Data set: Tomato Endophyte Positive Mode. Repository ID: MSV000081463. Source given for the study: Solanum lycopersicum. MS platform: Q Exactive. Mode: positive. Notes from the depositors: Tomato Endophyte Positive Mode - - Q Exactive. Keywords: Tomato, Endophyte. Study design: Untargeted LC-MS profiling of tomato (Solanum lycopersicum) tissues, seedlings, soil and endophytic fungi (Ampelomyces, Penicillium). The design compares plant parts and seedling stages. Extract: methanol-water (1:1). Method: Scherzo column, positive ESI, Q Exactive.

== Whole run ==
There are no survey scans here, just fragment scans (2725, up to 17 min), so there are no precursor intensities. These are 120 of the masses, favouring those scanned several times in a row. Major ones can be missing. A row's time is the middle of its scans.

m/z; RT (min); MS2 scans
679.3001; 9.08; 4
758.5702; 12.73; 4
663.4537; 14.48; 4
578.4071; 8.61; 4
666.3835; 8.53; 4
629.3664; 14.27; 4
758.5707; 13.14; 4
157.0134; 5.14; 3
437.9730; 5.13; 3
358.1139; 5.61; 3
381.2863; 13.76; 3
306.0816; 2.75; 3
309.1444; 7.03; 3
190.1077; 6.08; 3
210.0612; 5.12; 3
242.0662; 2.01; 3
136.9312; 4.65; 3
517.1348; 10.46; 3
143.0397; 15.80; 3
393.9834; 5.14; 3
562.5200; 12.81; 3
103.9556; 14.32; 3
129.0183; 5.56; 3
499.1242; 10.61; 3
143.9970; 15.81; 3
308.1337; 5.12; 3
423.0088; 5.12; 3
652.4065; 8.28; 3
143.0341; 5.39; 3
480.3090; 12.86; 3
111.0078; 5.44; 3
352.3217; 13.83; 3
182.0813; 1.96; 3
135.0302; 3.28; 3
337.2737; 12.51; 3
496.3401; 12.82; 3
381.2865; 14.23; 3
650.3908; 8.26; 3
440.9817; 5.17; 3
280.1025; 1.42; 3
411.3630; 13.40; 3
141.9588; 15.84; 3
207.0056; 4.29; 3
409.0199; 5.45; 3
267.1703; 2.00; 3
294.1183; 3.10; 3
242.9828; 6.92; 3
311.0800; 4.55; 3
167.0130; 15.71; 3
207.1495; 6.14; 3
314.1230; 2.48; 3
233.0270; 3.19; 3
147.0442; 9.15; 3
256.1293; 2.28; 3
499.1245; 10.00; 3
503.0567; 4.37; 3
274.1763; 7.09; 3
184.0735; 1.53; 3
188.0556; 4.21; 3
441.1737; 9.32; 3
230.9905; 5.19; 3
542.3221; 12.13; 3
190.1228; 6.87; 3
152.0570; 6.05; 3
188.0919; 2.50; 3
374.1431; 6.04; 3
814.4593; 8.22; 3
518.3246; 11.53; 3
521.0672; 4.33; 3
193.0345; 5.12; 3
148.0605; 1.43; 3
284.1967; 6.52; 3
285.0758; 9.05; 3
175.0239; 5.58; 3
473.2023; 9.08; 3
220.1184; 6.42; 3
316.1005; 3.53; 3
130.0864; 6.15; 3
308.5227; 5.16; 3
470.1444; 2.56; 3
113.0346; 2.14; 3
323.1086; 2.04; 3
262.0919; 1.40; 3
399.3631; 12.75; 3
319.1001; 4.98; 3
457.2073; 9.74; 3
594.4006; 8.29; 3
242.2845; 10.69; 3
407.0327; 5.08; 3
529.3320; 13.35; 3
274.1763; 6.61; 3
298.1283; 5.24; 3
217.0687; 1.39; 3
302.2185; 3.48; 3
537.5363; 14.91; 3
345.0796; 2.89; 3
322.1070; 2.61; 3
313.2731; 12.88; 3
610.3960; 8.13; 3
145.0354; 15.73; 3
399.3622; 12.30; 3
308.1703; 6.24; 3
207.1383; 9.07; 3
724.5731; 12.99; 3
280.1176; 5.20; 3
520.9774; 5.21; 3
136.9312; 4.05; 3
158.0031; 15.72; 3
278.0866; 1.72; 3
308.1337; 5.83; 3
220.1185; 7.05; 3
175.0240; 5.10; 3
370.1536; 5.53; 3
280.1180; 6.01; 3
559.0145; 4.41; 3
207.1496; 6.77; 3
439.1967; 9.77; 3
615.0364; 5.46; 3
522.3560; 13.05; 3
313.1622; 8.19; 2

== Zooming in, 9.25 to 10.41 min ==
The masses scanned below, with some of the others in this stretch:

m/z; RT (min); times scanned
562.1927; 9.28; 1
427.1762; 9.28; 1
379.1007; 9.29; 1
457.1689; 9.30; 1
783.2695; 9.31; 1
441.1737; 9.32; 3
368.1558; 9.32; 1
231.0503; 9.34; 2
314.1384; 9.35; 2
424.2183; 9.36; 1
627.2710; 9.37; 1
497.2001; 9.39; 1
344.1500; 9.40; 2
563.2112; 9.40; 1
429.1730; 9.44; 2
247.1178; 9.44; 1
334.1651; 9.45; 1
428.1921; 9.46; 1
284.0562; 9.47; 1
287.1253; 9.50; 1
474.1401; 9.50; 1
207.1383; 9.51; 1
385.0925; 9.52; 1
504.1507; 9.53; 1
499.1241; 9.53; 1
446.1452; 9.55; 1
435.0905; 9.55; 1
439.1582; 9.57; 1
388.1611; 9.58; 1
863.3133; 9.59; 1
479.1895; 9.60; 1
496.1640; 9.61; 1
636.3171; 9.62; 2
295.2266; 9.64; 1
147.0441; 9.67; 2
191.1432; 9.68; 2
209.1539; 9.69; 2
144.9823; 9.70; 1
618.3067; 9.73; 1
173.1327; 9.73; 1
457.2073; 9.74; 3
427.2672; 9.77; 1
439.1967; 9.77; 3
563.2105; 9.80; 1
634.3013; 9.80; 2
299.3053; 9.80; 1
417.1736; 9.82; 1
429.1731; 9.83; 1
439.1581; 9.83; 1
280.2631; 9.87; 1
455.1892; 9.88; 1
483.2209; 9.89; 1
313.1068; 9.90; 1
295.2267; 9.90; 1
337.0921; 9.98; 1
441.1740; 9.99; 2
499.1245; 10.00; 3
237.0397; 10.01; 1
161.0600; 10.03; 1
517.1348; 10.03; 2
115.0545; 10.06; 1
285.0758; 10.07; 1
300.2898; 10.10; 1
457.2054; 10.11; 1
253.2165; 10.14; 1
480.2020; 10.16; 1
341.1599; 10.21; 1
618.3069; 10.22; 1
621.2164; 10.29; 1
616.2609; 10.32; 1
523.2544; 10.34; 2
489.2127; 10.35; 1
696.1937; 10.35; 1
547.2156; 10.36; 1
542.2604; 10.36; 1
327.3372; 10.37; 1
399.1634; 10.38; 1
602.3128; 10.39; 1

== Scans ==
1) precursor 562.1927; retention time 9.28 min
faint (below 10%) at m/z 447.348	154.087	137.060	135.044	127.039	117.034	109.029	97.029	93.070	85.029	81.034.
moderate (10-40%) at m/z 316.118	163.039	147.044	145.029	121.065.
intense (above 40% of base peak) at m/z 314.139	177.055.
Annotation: Likely formula C27H31NO12 ([M+H]+, ion C27H32NO12+). Likely class: Organooxygen compounds.
Fragment ions:
85.029 C4H5O2+
117.034 C8H5O+
121.065 C8H9O+
127.039 C6H7O3+
137.060 C8H9O2+
145.029 C9H5O2+
147.044 C9H7O2+
163.039 C9H7O3+
177.055 C10H9O3+
314.139 C18H20NO4+
316.118 C17H18NO5+

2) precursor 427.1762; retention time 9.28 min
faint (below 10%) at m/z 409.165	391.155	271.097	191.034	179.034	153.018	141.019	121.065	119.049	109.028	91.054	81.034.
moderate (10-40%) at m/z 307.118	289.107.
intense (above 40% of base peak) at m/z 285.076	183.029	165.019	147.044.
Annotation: Likely formula C24H26O7 ([M+H]+, ion C24H27O7+). Likely class: Flavonoids.
Fragment ions:
119.049 C8H7O+
147.044 C9H7O2+
165.019 C8H5O4+
183.029 C8H7O5+
191.034 C10H7O4+
271.097 C16H15O4+
285.076 C16H13O5+
289.107 C16H17O5+
307.118 C16H19O6+
391.155 C24H23O5+ loss of 2 H2O
409.165 C24H25O6+ loss of H2O

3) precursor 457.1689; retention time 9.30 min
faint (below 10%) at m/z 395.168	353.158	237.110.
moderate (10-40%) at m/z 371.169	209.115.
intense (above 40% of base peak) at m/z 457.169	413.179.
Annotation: Likely formula C19H30O11 ([M+Na]+, ion C19H30NaO11+).
Fragment ions:
209.115 C10H18NaO3+
353.158 C16H26NaO7+
371.169 C16H28NaO8+ loss of C3H2O3
413.179 C18H30NaO9+ loss of CO2
457.169 C19H30NaO11+ (precursor)

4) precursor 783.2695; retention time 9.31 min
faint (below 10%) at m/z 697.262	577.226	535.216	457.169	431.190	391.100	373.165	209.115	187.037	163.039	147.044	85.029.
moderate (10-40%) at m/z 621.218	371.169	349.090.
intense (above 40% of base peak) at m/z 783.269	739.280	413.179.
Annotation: Likely formula C34H48O19 ([M+Na]+, ion C34H48NaO19+).
Fragment ions:
147.044 C9H7O2+
163.039 C9H7O3+
187.037 C9H8NaO3+
209.115 C10H18NaO3+
349.090 C15H18NaO8+
371.169 C16H28NaO8+
391.100 C17H20NaO9+
413.179 C18H30NaO9+
621.218 C28H38NaO14+
739.280 C33H48NaO17+ loss of CO2
783.269 C34H48NaO19+ (precursor)

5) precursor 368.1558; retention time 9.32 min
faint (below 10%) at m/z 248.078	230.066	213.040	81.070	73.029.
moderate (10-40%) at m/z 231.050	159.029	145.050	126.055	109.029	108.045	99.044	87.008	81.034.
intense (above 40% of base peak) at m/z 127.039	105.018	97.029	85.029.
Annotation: The ion is C14H26NO10+.
Fragment ions:
73.029 C3H5O2+
81.034 C5H5O+
81.070 C6H9+
85.029 C4H5O2+
87.008 C3H3O3+
97.029 C5H5O2+
99.044 C5H7O2+
105.018 C3H5O4+
109.029 C6H5O2+
127.039 C6H7O3+
145.050 C6H9O4+
159.029 C6H7O5+

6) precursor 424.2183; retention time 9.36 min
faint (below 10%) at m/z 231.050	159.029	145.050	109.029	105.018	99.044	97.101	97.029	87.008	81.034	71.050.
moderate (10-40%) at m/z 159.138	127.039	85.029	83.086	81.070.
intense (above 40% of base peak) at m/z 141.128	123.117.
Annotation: Likely formula C18H30O10 ([M+NH4]+, ion C18H34NO10+).
Fragment ions:
81.070 C6H9+
83.086 C6H11+
85.029 C4H5O2+
87.008 C3H3O3+
97.029 C5H5O2+
105.018 C3H5O4+
109.029 C6H5O2+
123.117 C9H15+
127.039 C6H7O3+
141.128 C9H17O+
159.138 C9H19O2+

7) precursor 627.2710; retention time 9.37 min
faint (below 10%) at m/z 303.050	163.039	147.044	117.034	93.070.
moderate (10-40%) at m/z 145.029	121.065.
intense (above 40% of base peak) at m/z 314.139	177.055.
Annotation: The ion is C36H39N2O8+. Likely class: Phenols.
Fragment ions:
117.034 C8H5O+
121.065 C8H9O+
145.029 C9H5O2+
147.044 C9H7O2+
177.055 C10H9O3+
314.139 C18H20NO4+

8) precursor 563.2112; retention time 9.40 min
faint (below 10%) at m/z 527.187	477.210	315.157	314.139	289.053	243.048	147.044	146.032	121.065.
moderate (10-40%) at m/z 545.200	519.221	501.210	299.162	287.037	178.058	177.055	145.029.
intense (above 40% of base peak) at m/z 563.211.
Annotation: Tentative composition C26H36NaO12+.
Fragment ions:
121.065 C8H9O+
145.029 C9H5O2+
147.044 C9H7O2+
177.055 C10H9O3+
243.048 C8H12NaO7+
287.037 C9H12NaO9+
289.053 C9H14NaO9+
299.162 C17H24NaO3+
315.157 C17H24NaO4+
477.210 C23H34NaO9+ loss of C3H2O3
501.210 C25H34NaO9+ loss of CH2O3
519.221 C25H36NaO10+ loss of CO2
545.200 C26H34NaO11+ loss of H2O
563.211 C26H36NaO12+ (precursor)

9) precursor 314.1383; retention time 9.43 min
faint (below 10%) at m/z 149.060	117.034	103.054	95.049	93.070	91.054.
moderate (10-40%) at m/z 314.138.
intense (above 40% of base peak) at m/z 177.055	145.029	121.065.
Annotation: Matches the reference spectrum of feruloyltyramine. Formula C18H19NO4, ion [M+H]+, structure c1cc(C=CC(=O)NCCc2ccc(O)cc2)cc(OC)c1O. Regioisomers cannot be ruled out by MS2.
Fragment ions:
91.054 C7H7+ benzyl/tropylium
93.070 C7H9+
103.054 C8H7+
117.034 C8H5O+
121.065 C8H9O+ (piece *CCc1ccc(O)cc1)
145.029 C9H5O2+
149.060 C9H9O2+ (piece *C=Cc1ccc(O)c(OC)c1)
177.055 C10H9O3+ feruloyl acylium
314.138 C18H20NO4+ (precursor)

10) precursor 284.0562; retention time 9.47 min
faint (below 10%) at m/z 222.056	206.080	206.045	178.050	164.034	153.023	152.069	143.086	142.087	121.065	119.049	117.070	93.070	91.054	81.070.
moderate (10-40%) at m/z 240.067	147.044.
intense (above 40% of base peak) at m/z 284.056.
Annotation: Tentative composition C10H15NNaO5S+. Another ion of the same compound would help confirm this.
Fragment ions:
81.070 C6H9+
91.054 C7H7+
93.070 C7H9+
117.070 C9H9+
119.049 C8H7O+
121.065 C8H9O+
142.087 C7H12NO2+
147.044 C9H7O2+
152.069 C6H11NNaO2+
153.023 C4H9O4S+
164.034 C8H6NO3+
178.050 C9H8NO3+
206.080 C9H13NNaO3+ loss of CH2O2S
222.056 C9H13NNaO2S+ loss of CH2O3
240.067 C9H15NNaO3S+ loss of CO2
284.056 C10H15NNaO5S+ (precursor)

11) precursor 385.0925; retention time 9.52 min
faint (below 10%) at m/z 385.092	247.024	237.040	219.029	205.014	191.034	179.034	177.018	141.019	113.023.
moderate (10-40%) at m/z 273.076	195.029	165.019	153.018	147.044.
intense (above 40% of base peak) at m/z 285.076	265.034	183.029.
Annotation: Tentative composition C20H17O8+.
Fragment ions:
113.023 C5H5O3+
147.044 C9H7O2+
153.018 C7H5O4+
165.019 C8H5O4+
179.034 C9H7O4+
183.029 C8H7O5+
191.034 C10H7O4+
195.029 C9H7O5+
219.029 C11H7O5+
237.040 C11H9O6+
247.024 C12H7O6+
265.034 C12H9O7+
273.076 C15H13O5+
285.076 C16H13O5+
385.092 C20H17O8+ (precursor)

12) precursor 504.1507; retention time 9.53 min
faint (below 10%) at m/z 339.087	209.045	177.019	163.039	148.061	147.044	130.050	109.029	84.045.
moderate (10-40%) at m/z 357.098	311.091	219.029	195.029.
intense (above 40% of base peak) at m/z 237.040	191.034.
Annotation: The ion is C24H26NO11+.
Fragment ions:
84.045 C4H6NO+
148.061 C5H10NO4+
163.039 C9H7O3+
177.019 C9H5O4+
191.034 C10H7O4+
195.029 C9H7O5+
209.045 C10H9O5+
219.029 C11H7O5+
237.040 C11H9O6+
311.091 C18H15O5+
339.087 C19H15O6+
357.098 C19H17O7+

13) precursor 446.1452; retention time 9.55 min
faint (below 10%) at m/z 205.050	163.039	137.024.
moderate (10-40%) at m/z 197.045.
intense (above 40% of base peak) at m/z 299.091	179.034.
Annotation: Tentative composition C22H24NO9+.
Fragment ions:
179.034 C9H7O4+
197.045 C9H9O5+
299.091 C17H15O5+

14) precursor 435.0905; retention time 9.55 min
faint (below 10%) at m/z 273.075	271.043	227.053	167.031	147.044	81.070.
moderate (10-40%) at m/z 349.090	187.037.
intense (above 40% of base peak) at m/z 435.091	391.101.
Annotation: Likely formula C18H20O11 ([M+Na]+, ion C18H20NaO11+).
Fragment ions:
187.037 C9H8NaO3+
227.053 C8H12NaO6+
271.043 C9H12NaO8+
349.090 C15H18NaO8+ loss of C3H2O3
391.101 C17H20NaO9+ loss of CO2
435.091 C18H20NaO11+ (precursor)
Possible structures for C18H20O11 [M+Na]+ (probability):
O=C(O)C=Cc1ccc(OC2OC(COC(=O)CC(=O)O)C(O)C(O)C2O)cc1 (in silico) 0.05
O=C(O)CC(=O)OCC1OC(OC(=O)C=Cc2ccc(O)cc2)C(O)C(O)C1O (in silico) 0.05
none of these 0.90

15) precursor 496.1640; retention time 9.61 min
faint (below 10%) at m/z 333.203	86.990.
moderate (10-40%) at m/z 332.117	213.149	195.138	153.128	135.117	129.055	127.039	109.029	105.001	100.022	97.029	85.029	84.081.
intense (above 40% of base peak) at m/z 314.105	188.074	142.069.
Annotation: Ranked ion formulas (unconfirmed): C23H30NO9S+, score 0.62. Under C23H30NO9S+: peaks explained: 332.117 C14H22NO6S+, 314.105 C14H20NO5S+, 213.149 C12H21O3+, 195.138 C12H19O2+, 188.074 C8H14NO2S+, 153.128 C10H17O+, 135.117 C10H15+, 129.055 C6H9O3+, 127.039 C6H7O3+, 109.029 C6H5O2+, 105.001 C3H5O2S+, 97.029 C5H5O2+, 86.990 C3H3OS+, 85.029 C4H5O2+.

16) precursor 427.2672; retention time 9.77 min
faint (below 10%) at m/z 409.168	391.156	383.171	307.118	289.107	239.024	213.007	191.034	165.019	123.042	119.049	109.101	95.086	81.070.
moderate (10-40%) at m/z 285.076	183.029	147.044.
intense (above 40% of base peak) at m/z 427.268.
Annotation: Low-mass fragments fit 109.101 C8H13+, 95.086 C7H11+, 81.070 C6H9+.

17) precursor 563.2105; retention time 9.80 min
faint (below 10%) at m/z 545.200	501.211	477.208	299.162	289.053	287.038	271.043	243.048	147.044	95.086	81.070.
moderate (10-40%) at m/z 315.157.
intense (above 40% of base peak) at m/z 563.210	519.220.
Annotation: Likely formula C26H36O12 ([M+Na]+, ion C26H36NaO12+).
Fragment ions:
287.038 C9H12NaO9+
299.162 C17H24NaO3+
315.157 C17H24NaO4+
501.211 C25H34NaO9+ loss of CH2O3
519.220 C25H36NaO10+ loss of CO2
545.200 C26H34NaO11+ loss of H2O
563.210 C26H36NaO12+ (precursor)

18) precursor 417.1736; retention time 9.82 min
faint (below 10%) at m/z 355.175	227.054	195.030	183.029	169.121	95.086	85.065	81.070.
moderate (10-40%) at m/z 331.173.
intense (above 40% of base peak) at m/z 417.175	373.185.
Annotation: Likely formula C17H30O10 ([M+Na]+, ion C17H30NaO10+). Likely class: Fatty Acyls.
Fragment ions:
85.065 C5H9O+
331.173 C14H28NaO7+ loss of C3H2O3
373.185 C16H30NaO8+ loss of CO2
417.175 C17H30NaO10+ (precursor)

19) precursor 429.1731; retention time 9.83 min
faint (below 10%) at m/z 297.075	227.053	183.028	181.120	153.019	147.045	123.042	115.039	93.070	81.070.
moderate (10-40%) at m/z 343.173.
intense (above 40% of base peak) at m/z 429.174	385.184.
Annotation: Likely formula C18H30O10 ([M+Na]+, ion C18H30NaO10+).
Fragment ions:
81.070 C6H9+
147.045 C9H7O2+
227.053 C8H12NaO6+
343.173 C15H28NaO7+ loss of C3H2O3
385.184 C17H30NaO8+ loss of CO2
429.174 C18H30NaO10+ (precursor)

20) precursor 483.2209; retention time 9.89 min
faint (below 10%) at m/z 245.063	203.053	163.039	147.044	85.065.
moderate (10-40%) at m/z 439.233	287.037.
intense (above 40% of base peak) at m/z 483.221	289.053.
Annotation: Likely formula C22H36O10 ([M+Na]+, ion C22H36NaO10+).
Fragment ions:
147.044 C9H7O2+
245.063 C8H14NaO7+
287.037 C9H12NaO9+
289.053 C9H14NaO9+
483.221 C22H36NaO10+ (precursor)
Possible structures for C22H36O10 [M+Na]+ (probability):
CC1=C(CCC(C)O)C(C)(C)CC(OC2OC(COC(=O)CC(=O)O)C(O)C(O)C2O)C1 (in silico) 0.08
CC(C=CC1C(C)CC(O)CC1(C)C)OC1OC(COC(=O)CC(=O)O)C(O)C(O)C1O (in silico) 0.05
none of these 0.87

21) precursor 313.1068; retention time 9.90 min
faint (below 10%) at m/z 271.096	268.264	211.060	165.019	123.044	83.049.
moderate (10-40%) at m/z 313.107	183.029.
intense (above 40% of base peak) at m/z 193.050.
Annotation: Likely formula C18H16O5 ([M+H]+, ion C18H17O5+).
Fragment ions:
165.019 C8H5O4+
183.029 C8H7O5+
193.050 C10H9O4+
313.107 C18H17O5+ (precursor)
Possible structures for C18H16O5 [M+H]+ (probability):
C=CCc1c(O)cc(O)c2c1OC(c1ccc(O)cc1)CC2=O 0.08
C=CCc1c(O)cc(O)c(C(=O)C=Cc2ccc(O)cc2)c1O 0.08
C=CCc1c(O)cc2c(c1O)C(=O)CC(c1ccc(O)cc1)O2 0.08
none of these 0.76

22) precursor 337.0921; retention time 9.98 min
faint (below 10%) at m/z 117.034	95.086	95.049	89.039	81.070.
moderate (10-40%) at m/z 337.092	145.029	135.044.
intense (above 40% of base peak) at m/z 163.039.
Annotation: Likely formula C16H16O8 ([M+H]+, ion C16H17O8+). Likely class: Cinnamic acids and derivatives.
Fragment ions:
95.049 C6H7O+
135.044 C8H7O2+
145.029 C9H5O2+
163.039 C9H7O3+
337.092 C16H17O8+ (precursor)
Possible structures for C16H16O8 [M+H]+ (probability):
Dactylifric acid, O=C(C=Cc1ccc(O)c(O)c1)OC1C=C(C(=O)O)CC(O)C1O 0.14
3-Caffeoylquinic acid lactone, O=C(C=Cc1ccc(O)c(O)c1)OC1CC2(O)CC(OC2=O)C1O 0.09
4-o-caffeoylshikimic acid, O=C(C=Cc1ccc(O)c(O)c1)OC1C(O)C=C(C(=O)O)CC1O 0.07
O=C(C=Cc1ccc(O)c(O)c1)OC12CC(O)C(O)C(C1)OC2=O 0.05
none of these 0.65

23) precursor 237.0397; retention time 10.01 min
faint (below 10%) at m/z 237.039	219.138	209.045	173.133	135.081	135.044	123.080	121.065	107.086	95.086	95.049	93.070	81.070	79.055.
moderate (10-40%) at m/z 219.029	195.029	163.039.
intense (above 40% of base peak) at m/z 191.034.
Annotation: The ion is C11H9O6+.
Fragment ions:
121.065 C8H9O+
135.044 C8H7O2+
163.039 C9H7O3+ loss of C2H2O3
191.034 C10H7O4+ loss of CH2O2
195.029 C9H7O5+ loss of C2H2O
219.029 C11H7O5+ loss of H2O
237.039 C11H9O6+ (precursor)

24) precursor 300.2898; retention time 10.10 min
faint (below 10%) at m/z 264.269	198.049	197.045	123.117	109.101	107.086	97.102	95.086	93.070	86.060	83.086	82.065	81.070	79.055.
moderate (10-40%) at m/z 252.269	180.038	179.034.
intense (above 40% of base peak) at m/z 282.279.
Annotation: Likely formula C18H37NO2 ([M+H]+, ion C18H38NO2+). Likely class: Organooxygen compounds.
Fragment ions:
79.055 C6H7+
81.070 C6H9+
83.086 C6H11+
93.070 C7H9+
95.086 C7H11+
109.101 C8H13+
252.269 C17H34N+ loss of CH4O2
264.269 C18H34N+ loss of 2 H2O
282.279 C18H36NO+ loss of H2O

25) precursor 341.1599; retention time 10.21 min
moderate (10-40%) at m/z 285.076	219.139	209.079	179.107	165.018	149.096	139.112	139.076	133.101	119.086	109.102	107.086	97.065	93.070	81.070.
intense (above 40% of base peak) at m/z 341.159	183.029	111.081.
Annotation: The ion is C17H25O7+.
Fragment ions:
81.070 C6H9+
93.070 C7H9+
97.065 C6H9O+
107.086 C8H11+
109.102 C8H13+
111.081 C7H11O+
119.086 C9H11+
133.101 C10H13+
139.076 C8H11O2+
139.112 C9H15O+
149.096 C10H13O+
165.018 C8H5O4+
179.107 C11H15O2+
183.029 C8H7O5+
219.139 C14H19O2+
341.159 C17H25O7+ (precursor)

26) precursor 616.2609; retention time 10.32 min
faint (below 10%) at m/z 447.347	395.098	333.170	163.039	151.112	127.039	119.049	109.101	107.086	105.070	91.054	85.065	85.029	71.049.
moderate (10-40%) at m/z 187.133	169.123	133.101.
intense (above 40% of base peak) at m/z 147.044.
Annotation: Likely formula C28H38O14 ([M+NH4]+, ion C28H42NO14+).
Fragment ions:
71.049 C4H7O+
85.065 C5H9O+
91.054 C7H7+
109.101 C8H13+
119.049 C8H7O+
133.101 C10H13+
147.044 C9H7O2+
151.112 C10H15O+
163.039 C9H7O3+
169.123 C10H17O2+
187.133 C10H19O3+
333.170 C19H25O5+

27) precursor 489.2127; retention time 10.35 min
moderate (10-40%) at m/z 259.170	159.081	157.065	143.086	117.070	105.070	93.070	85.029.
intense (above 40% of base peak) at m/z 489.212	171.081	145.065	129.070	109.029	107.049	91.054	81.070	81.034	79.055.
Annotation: Tentative composition C26H33O9+. Another ion of the same compound would help confirm this.
Fragment ions:
79.055 C6H7+
81.034 C5H5O+
81.070 C6H9+
85.029 C4H5O2+
91.054 C7H7+
93.070 C7H9+
105.070 C8H9+
107.049 C7H7O+
109.029 C6H5O2+
117.070 C9H9+
129.070 C10H9+
143.086 C11H11+
145.065 C10H9O+
157.065 C11H9O+
159.081 C11H11O+
171.081 C12H11O+
259.170 C17H23O2+
489.212 C26H33O9+ (precursor)

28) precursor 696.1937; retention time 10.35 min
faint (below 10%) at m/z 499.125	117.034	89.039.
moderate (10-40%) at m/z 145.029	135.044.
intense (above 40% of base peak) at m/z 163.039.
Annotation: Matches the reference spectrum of 3,4,5-tricaffeoylquinic acid. Formula C34H30O15, ion [M+NH4]+, structure O=C(C=Cc1ccc(O)c(O)c1)OC1CC(O)(C(=O)O)CC(OC(=O)C=Cc2ccc(O)c(O)c2)C1OC(=O)C=Cc1ccc(O)c(O)c1. Isomers are not excluded. Compound class: Organic oxygen compounds > Organooxygen compounds.
Fragment ions:
89.039 C7H5+
117.034 C8H5O+
135.044 C8H7O2+ (piece *C=Cc1ccc(O)c(O)c1)
145.029 C9H5O2+
163.039 C9H7O3+ caffeoyl acylium
499.125 C25H23O11+

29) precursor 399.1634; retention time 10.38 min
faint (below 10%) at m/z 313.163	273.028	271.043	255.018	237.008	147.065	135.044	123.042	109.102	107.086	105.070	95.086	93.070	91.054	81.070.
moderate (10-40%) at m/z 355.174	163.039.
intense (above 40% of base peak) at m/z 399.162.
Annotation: Neutral losses: CO2 to 355.174. Low-mass fragments fit 109.102 C8H13+, 107.086 C8H11+, 105.070 C8H9+, 95.086 C7H11+, 93.070 C7H9+, 91.054 C7H7+, 81.070 C6H9+. Ranked ion formulas (unconfirmed): C17H28NaO9+, score 0.38.

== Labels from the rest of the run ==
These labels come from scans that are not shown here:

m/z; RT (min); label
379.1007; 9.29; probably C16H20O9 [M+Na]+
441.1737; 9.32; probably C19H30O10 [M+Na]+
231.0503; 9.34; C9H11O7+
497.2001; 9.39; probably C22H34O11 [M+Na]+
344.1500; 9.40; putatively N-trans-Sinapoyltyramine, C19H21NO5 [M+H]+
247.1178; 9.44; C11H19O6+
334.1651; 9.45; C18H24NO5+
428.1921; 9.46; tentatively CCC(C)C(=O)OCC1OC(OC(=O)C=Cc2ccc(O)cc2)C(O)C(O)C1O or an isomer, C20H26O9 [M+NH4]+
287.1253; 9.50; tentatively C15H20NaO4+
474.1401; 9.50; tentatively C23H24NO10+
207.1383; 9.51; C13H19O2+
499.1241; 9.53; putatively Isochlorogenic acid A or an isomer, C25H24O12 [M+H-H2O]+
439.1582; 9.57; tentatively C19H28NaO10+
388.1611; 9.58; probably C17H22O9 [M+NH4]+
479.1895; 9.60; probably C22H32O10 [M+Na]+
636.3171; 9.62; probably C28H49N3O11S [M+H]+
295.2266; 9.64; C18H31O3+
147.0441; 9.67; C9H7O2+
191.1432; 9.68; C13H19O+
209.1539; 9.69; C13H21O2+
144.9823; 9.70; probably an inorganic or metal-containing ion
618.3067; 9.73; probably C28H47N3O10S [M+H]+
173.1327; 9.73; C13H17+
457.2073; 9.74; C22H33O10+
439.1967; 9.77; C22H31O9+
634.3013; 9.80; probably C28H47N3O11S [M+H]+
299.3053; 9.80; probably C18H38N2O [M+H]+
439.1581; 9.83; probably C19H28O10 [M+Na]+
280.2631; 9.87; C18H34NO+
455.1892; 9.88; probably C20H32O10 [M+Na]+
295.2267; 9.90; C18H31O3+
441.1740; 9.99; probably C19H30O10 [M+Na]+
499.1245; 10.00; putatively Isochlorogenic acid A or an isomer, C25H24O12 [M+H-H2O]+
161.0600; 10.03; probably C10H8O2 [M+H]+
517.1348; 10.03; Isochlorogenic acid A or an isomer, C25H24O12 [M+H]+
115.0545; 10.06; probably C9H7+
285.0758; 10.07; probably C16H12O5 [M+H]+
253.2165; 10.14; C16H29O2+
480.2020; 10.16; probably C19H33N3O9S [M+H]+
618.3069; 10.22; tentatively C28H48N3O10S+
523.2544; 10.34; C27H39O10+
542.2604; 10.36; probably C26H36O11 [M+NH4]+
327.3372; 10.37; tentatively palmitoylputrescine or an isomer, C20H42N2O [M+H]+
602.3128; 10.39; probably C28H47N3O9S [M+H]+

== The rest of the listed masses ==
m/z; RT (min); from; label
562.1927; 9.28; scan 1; probably C27H31NO12 [M+H]+
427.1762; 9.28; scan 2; probably C24H26O7 [M+H]+
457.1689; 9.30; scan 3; probably C19H30O11 [M+Na]+
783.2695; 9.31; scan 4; probably C34H48O19 [M+Na]+
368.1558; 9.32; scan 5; C14H26NO10+
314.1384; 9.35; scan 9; putatively feruloyltyramine, C18H19NO4 [M+H]+
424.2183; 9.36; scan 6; probably C18H30O10 [M+NH4]+
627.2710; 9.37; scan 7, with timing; probably [2M+H]+ of the molecule that gives 314.1384 (putatively feruloyltyramine)
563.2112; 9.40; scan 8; tentatively C26H36NaO12+
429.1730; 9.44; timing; probably [M+Na]+ of the molecule that gives 424.2183 (C18H30O10)
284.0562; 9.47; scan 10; tentatively C10H15NNaO5S+
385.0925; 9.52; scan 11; tentatively C20H17O8+
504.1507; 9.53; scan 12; C24H26NO11+
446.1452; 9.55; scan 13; tentatively C22H24NO9+
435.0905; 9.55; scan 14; probably C18H20O11 [M+Na]+
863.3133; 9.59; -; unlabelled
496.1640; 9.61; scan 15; unlabelled
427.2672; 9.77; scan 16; unlabelled
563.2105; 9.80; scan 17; probably C26H36O12 [M+Na]+
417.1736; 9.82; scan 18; probably C17H30O10 [M+Na]+
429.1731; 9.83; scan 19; probably C18H30O10 [M+Na]+
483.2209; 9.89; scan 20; probably C22H36O10 [M+Na]+
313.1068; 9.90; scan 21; probably C18H16O5 [M+H]+
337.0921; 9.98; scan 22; probably C16H16O8 [M+H]+
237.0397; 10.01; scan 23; C11H9O6+
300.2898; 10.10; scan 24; probably C18H37NO2 [M+H]+
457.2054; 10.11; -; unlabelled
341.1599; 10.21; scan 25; C17H25O7+
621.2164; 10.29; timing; probably [M+Na]+ of the molecule that gives 616.2609 (C28H38O14)
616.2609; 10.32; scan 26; probably C28H38O14 [M+NH4]+
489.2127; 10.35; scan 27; tentatively C26H33O9+
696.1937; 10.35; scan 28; putatively 3,4,5-tricaffeoylquinic acid, C34H30O15 [M+NH4]+
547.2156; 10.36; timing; probably [M+Na]+ of the molecule that gives 542.2604 (C26H36O11)
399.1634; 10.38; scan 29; unlabelled

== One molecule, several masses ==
- At 9.35 min, 2 masses probably come from one molecule, putatively feruloyltyramine (C18H19NO4): 314.1384 [M+H]+ and 627.2710 [2M+H]+.
- At 9.36 min, 2 masses probably come from one molecule, C18H30O10: 424.2183 [M+NH4]+ and 429.1730 [M+Na]+.
- At 10.32 min, 2 masses probably come from one molecule, C28H38O14: 616.2609 [M+NH4]+ and 621.2164 [M+Na]+.
- At 10.36 min, 2 masses probably come from one molecule, C26H36O11: 542.2604 [M+NH4]+ and 547.2156 [M+Na]+.